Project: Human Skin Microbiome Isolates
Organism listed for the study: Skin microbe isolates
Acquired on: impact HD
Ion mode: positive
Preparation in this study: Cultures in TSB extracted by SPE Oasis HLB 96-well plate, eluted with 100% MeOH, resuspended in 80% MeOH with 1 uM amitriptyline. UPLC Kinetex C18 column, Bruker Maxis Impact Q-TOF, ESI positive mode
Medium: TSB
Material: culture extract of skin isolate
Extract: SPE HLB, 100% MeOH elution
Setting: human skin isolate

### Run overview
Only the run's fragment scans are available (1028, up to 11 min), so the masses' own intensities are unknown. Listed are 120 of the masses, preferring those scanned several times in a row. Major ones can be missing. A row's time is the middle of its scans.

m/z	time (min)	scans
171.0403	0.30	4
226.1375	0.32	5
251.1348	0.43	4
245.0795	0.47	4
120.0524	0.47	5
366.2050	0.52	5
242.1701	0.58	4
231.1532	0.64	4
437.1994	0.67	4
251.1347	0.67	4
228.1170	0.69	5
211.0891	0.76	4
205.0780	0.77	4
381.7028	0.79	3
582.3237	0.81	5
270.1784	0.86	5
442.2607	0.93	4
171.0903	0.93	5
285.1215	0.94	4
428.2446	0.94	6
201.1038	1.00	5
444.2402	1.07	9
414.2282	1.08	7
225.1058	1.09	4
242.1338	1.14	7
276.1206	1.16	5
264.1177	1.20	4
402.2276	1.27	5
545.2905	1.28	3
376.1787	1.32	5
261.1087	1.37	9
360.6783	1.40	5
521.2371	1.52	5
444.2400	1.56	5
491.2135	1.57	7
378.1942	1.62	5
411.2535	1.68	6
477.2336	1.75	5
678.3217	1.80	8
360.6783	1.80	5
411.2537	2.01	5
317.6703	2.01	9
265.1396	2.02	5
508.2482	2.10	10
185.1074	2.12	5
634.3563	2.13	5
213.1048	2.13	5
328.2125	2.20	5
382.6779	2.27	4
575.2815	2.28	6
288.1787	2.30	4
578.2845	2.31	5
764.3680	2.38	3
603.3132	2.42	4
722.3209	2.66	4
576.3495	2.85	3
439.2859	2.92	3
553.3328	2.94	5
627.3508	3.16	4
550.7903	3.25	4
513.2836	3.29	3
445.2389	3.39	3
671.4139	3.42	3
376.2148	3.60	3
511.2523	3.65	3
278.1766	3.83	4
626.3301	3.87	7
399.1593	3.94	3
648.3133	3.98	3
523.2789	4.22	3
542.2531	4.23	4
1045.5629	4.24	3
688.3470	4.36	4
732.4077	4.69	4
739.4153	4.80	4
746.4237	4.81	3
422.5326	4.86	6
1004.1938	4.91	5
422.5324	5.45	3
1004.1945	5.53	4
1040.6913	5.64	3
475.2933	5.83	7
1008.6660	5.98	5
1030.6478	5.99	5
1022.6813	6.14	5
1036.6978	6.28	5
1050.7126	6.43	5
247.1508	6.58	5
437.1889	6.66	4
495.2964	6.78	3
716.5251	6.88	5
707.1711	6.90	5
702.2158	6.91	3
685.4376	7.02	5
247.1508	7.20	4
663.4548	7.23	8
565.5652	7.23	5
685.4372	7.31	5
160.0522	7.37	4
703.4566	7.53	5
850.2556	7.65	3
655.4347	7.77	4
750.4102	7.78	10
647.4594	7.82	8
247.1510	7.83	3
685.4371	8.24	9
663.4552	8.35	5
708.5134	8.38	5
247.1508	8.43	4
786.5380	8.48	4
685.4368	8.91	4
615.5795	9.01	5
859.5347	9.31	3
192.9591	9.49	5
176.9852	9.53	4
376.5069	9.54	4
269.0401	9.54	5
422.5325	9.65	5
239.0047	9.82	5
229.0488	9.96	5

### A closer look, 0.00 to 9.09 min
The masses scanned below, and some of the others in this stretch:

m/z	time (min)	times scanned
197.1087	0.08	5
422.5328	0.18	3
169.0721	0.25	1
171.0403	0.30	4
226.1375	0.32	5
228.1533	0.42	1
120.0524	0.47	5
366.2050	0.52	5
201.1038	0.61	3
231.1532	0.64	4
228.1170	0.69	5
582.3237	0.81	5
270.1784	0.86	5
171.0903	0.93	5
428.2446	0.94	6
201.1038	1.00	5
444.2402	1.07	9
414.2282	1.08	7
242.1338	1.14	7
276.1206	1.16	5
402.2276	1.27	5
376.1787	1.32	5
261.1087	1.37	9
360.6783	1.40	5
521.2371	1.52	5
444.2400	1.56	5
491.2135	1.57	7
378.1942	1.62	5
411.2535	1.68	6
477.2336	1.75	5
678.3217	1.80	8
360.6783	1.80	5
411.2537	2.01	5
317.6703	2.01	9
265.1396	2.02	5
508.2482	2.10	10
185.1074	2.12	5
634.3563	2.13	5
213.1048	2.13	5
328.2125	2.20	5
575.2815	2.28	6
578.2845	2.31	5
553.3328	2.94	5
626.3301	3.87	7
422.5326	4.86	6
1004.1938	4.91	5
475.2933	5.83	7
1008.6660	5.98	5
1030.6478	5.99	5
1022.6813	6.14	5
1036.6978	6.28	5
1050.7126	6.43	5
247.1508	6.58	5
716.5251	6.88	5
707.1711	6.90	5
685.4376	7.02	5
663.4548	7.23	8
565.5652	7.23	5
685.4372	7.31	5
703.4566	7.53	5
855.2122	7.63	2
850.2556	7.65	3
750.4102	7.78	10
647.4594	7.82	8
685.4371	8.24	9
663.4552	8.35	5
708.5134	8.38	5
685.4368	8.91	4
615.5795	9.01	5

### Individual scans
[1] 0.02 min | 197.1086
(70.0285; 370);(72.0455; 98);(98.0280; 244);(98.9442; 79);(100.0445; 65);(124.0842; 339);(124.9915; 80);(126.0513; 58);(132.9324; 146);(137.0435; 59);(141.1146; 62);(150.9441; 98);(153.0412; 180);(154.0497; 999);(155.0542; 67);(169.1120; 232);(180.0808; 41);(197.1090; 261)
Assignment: Unassigned.

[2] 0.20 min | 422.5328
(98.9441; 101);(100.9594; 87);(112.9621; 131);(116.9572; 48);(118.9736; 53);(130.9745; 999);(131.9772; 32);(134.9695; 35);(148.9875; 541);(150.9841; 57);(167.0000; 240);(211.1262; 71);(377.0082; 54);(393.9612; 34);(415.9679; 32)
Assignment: Likely inorganic or metal-containing ion. (p = 0.80)

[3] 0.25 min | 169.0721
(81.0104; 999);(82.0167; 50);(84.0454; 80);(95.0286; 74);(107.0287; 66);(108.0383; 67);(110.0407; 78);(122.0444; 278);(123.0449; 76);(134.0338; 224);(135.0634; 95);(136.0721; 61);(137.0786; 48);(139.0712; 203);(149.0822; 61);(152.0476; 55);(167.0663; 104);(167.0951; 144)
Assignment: Tentative composition C6H9N4O2+. This ion alone may not settle the call. Much of the strong signal is not assigned to this ion.

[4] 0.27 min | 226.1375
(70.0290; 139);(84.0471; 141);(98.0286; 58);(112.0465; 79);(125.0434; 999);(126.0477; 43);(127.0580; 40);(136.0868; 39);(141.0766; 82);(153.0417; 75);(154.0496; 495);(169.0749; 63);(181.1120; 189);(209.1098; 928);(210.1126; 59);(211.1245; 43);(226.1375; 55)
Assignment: Mass differences fit NH3 to 209.1098.

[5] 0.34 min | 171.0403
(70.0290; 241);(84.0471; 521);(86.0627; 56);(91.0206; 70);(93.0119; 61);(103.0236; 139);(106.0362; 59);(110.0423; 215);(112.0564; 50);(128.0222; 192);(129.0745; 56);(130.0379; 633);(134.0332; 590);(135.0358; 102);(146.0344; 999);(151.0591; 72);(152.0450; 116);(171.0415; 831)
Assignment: Small ions: 70.0290 C3H4NO+.

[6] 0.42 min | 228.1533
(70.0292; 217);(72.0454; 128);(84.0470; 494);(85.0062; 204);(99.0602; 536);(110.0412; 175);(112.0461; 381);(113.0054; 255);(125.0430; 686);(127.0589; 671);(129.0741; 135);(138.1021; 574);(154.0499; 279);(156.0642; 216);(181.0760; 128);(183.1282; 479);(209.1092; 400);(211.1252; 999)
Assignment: Mass differences fit NH3 to 211.1252. Small ions: 138.1021 C7H12N3+.

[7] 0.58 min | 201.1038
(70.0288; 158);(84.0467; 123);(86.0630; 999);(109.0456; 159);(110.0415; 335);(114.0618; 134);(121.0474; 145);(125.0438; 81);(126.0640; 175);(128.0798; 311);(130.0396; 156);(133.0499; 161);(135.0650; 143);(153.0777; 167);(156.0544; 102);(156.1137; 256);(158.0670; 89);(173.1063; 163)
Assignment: Small ions: 70.0288 C3H4NO+.

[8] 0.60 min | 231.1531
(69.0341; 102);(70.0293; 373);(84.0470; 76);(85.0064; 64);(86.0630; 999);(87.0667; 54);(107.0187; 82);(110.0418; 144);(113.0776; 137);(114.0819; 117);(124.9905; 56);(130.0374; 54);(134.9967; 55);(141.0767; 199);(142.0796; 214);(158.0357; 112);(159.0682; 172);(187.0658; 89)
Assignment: Small ions: 70.0293 C3H4NO+.

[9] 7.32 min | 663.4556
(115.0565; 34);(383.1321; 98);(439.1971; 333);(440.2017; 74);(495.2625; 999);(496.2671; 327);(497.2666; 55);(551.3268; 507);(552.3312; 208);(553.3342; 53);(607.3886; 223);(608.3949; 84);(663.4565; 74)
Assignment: Neutral formula C42H63O4P ([M+H]+); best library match Tris(2,4-di-tert-butylphenyl)phosphate, SMILES CC(C)(C)c1ccc(OP(=O)(Oc2ccc(C(C)(C)C)cc2C(C)(C)C)Oc2ccc(C(C)(C)C)cc2C(C)(C)C)c(C(C)(C)C)c1. Compound class: Organic acids and derivatives / Organic phosphoric acids and derivatives.
Annotated peaks: 551.3268 C34H48O4P+; 663.4565 C42H64O4P+ (precursor)

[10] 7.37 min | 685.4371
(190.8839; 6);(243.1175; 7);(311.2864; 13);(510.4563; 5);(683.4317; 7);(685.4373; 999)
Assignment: Appears at about the same time as scan 9, and together they fit one molecule, C42H63O4P, as [M+H]+ there and [M+Na]+ here. Without that clue: Tentative composition C37H67O7P2+. This scan alone may not settle the call. (p = 0.87).
Annotated peaks: 243.1175 C19H15+

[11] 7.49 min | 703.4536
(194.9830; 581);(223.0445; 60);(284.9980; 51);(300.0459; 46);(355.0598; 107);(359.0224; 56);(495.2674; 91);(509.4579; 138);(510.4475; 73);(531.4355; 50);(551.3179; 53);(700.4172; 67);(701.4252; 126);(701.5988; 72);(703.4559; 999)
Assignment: Tentative composition C35H69NaO10P+. This ion alone may not settle the call.

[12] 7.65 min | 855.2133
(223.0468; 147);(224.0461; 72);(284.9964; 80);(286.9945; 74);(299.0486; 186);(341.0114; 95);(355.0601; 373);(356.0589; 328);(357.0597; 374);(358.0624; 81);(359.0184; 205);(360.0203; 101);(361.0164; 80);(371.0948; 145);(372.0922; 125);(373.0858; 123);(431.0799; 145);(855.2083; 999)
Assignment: Tentative composition C42H40NaO18+. This scan alone may not settle the call. (p = 0.78).
Annotated peaks: 224.0461 C14H8O3+•; 341.0114 C11H10NaO11+; 357.0597 C18H13O8+; 361.0164 C14H10NaO10+; 371.0948 C14H20NaO10+; 431.0799 C15H20NaO13+; 855.2083 C42H40NaO18+ (precursor)

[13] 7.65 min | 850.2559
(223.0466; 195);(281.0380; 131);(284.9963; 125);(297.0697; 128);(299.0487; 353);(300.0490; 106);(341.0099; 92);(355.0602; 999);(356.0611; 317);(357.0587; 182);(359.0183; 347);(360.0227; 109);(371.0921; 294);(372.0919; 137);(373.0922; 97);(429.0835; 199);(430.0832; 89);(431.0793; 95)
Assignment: Tentative composition C42H44NO18+. This ion alone may not settle the call. (p = 0.78).
Annotated peaks: 223.0466 C10H9NO5+•; 284.9963 C6H7NO12+•; 371.0921 C23H15O5+; 372.0919 C15H18NO10+; 373.0922 C19H17O8+; 429.0835 C24H15NO7+•; 430.0832 C13H20NO15+

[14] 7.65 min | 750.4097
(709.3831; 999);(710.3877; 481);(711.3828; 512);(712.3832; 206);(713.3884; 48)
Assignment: Ranked ion formulas (unconfirmed): C34H67NNaO11P2+, score 0.24.

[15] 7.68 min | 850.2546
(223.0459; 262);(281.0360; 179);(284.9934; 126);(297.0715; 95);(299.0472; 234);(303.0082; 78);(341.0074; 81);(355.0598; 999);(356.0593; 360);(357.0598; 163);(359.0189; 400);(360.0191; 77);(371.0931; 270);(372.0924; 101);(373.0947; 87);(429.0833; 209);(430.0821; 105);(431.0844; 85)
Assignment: Tentative composition C42H44NO18+. This ion alone may not settle the call. (p = 0.75).
Annotated peaks: 356.0593 C11H16O13+•; 360.0191 C12H10NO12+; 372.0924 C15H18NO10+; 429.0833 C24H15NO7+•; 430.0821 C13H20NO15+

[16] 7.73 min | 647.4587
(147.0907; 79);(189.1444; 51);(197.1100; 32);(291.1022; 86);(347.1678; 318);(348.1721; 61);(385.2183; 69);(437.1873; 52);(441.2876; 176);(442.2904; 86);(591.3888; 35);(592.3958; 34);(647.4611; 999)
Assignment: Tentative composition C42H64O3P+. This scan alone may not settle the call.

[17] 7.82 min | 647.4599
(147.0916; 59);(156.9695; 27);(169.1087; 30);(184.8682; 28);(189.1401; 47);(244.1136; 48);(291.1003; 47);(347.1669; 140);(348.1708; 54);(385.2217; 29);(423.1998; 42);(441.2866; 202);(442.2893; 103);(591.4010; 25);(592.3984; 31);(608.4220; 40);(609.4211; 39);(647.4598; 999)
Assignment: The ion is C42H64O3P+. This scan alone may not settle the call.

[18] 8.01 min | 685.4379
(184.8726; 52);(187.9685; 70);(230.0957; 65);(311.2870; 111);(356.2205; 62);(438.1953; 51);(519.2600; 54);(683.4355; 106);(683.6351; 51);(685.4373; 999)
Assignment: The ion is C42H63NaO4P+. This ion alone may not settle the call.

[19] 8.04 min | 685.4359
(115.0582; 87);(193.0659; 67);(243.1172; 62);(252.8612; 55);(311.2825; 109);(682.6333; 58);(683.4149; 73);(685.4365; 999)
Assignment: The ion is C42H63NaO4P+. This ion alone may not settle the call.

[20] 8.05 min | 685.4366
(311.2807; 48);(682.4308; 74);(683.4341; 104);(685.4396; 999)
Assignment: The ion is C42H63NaO4P+. This ion alone may not settle the call.

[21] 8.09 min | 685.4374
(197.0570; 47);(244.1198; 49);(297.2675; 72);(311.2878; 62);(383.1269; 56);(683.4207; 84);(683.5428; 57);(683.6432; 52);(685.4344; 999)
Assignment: The ion is C42H63NaO4P+. This ion alone may not settle the call.

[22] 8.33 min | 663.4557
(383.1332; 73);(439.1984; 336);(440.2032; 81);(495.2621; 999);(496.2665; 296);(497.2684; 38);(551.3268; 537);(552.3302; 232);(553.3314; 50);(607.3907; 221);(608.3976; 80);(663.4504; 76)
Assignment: The ion is C42H64O4P+. This scan alone may not settle the call.

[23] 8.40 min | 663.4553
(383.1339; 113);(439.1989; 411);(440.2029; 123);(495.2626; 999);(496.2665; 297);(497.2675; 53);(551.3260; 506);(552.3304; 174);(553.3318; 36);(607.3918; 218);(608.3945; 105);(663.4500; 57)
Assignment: The ion is C42H64O4P+. This scan alone may not settle the call.

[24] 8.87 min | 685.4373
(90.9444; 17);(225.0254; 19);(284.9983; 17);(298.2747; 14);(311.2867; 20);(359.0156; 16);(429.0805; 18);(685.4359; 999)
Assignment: The ion is C42H63NaO4P+. This ion alone may not settle the call.

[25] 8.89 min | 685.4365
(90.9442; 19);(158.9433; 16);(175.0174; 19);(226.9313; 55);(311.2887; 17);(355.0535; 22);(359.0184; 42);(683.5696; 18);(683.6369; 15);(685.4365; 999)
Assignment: The ion is C42H63NaO4P+. This ion alone may not settle the call.

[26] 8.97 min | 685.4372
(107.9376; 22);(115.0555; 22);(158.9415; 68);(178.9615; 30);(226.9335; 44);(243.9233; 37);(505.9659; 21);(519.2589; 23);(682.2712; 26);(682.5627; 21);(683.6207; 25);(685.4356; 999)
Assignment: Tentative composition C42H63NaO4P+. This ion alone may not settle the call.

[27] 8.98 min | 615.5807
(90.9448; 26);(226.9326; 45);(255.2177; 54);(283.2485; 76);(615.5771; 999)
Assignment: Tentative composition C38H76N2NaO2+. This scan alone may not settle the call.

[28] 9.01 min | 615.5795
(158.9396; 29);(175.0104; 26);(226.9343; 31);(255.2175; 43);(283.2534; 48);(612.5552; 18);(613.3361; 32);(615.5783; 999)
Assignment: Likely inorganic or metal-containing ion. This scan alone may not settle the call. (p = 0.78)

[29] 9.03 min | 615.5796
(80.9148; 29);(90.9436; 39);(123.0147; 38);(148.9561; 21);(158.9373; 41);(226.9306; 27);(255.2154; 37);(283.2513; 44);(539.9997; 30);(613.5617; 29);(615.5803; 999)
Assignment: Likely inorganic or metal-containing ion. This scan alone may not settle the call. (p = 0.78)

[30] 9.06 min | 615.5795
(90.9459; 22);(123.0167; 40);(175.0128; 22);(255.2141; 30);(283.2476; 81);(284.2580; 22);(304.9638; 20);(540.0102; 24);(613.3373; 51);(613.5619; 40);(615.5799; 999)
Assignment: Likely inorganic or metal-containing ion. This scan alone may not settle the call. (p = 0.78)

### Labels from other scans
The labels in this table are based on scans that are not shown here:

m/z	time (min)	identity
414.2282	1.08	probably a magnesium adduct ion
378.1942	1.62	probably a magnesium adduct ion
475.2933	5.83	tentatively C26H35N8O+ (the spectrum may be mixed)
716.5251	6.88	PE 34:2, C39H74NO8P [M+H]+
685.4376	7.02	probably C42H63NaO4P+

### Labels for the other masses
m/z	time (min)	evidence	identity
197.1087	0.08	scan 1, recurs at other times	unassigned (perhaps background, or a peak's tail)
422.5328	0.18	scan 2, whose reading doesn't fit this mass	unassigned
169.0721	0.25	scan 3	tentatively C6H9N4O2+ (the spectrum may be mixed)
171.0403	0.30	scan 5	unassigned
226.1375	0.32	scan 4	unassigned
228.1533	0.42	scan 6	unassigned
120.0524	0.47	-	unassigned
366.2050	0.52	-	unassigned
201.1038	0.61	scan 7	unassigned
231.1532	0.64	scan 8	unassigned
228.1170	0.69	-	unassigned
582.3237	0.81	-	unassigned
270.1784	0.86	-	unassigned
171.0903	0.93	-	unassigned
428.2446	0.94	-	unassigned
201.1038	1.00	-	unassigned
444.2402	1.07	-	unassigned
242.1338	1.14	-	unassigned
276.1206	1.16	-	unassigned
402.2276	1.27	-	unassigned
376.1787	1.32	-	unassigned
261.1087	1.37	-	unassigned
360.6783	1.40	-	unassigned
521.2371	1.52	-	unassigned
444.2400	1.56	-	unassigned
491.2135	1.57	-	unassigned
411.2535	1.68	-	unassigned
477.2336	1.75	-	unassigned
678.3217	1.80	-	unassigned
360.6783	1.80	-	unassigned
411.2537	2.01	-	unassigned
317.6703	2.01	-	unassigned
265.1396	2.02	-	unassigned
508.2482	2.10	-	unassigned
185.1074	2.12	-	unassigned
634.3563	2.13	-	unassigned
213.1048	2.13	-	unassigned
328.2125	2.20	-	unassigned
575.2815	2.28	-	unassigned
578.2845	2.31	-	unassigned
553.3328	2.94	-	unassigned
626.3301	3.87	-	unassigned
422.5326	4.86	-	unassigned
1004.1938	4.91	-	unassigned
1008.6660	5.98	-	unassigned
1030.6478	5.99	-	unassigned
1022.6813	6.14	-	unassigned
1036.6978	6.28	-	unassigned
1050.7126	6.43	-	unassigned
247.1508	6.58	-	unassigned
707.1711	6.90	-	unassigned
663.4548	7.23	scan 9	putatively Tris(2,4-di-tert-butylphenyl)phosphate, C42H63O4P [M+H]+, usually a lab contaminant
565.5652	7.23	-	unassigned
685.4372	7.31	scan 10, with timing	tentatively C37H67O7P2+, though it may just be [M+Na]+ of the molecule that gives 663.4548 (putatively Tris(2,4-di-tert-butylphenyl)phosphate), usually a lab contaminant
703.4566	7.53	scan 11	tentatively C35H69NaO10P+
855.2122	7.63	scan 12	tentatively C42H40NaO18+
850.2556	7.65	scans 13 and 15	tentatively C42H44NO18+
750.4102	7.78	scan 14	unassigned
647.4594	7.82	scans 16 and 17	tentatively C42H64O3P+
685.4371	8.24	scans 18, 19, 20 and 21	probably C42H63NaO4P+
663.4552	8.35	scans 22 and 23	probably C42H64O4P+
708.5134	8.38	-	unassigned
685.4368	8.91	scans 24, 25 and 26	probably C42H63NaO4P+
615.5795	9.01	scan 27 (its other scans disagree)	tentatively C38H76N2NaO2+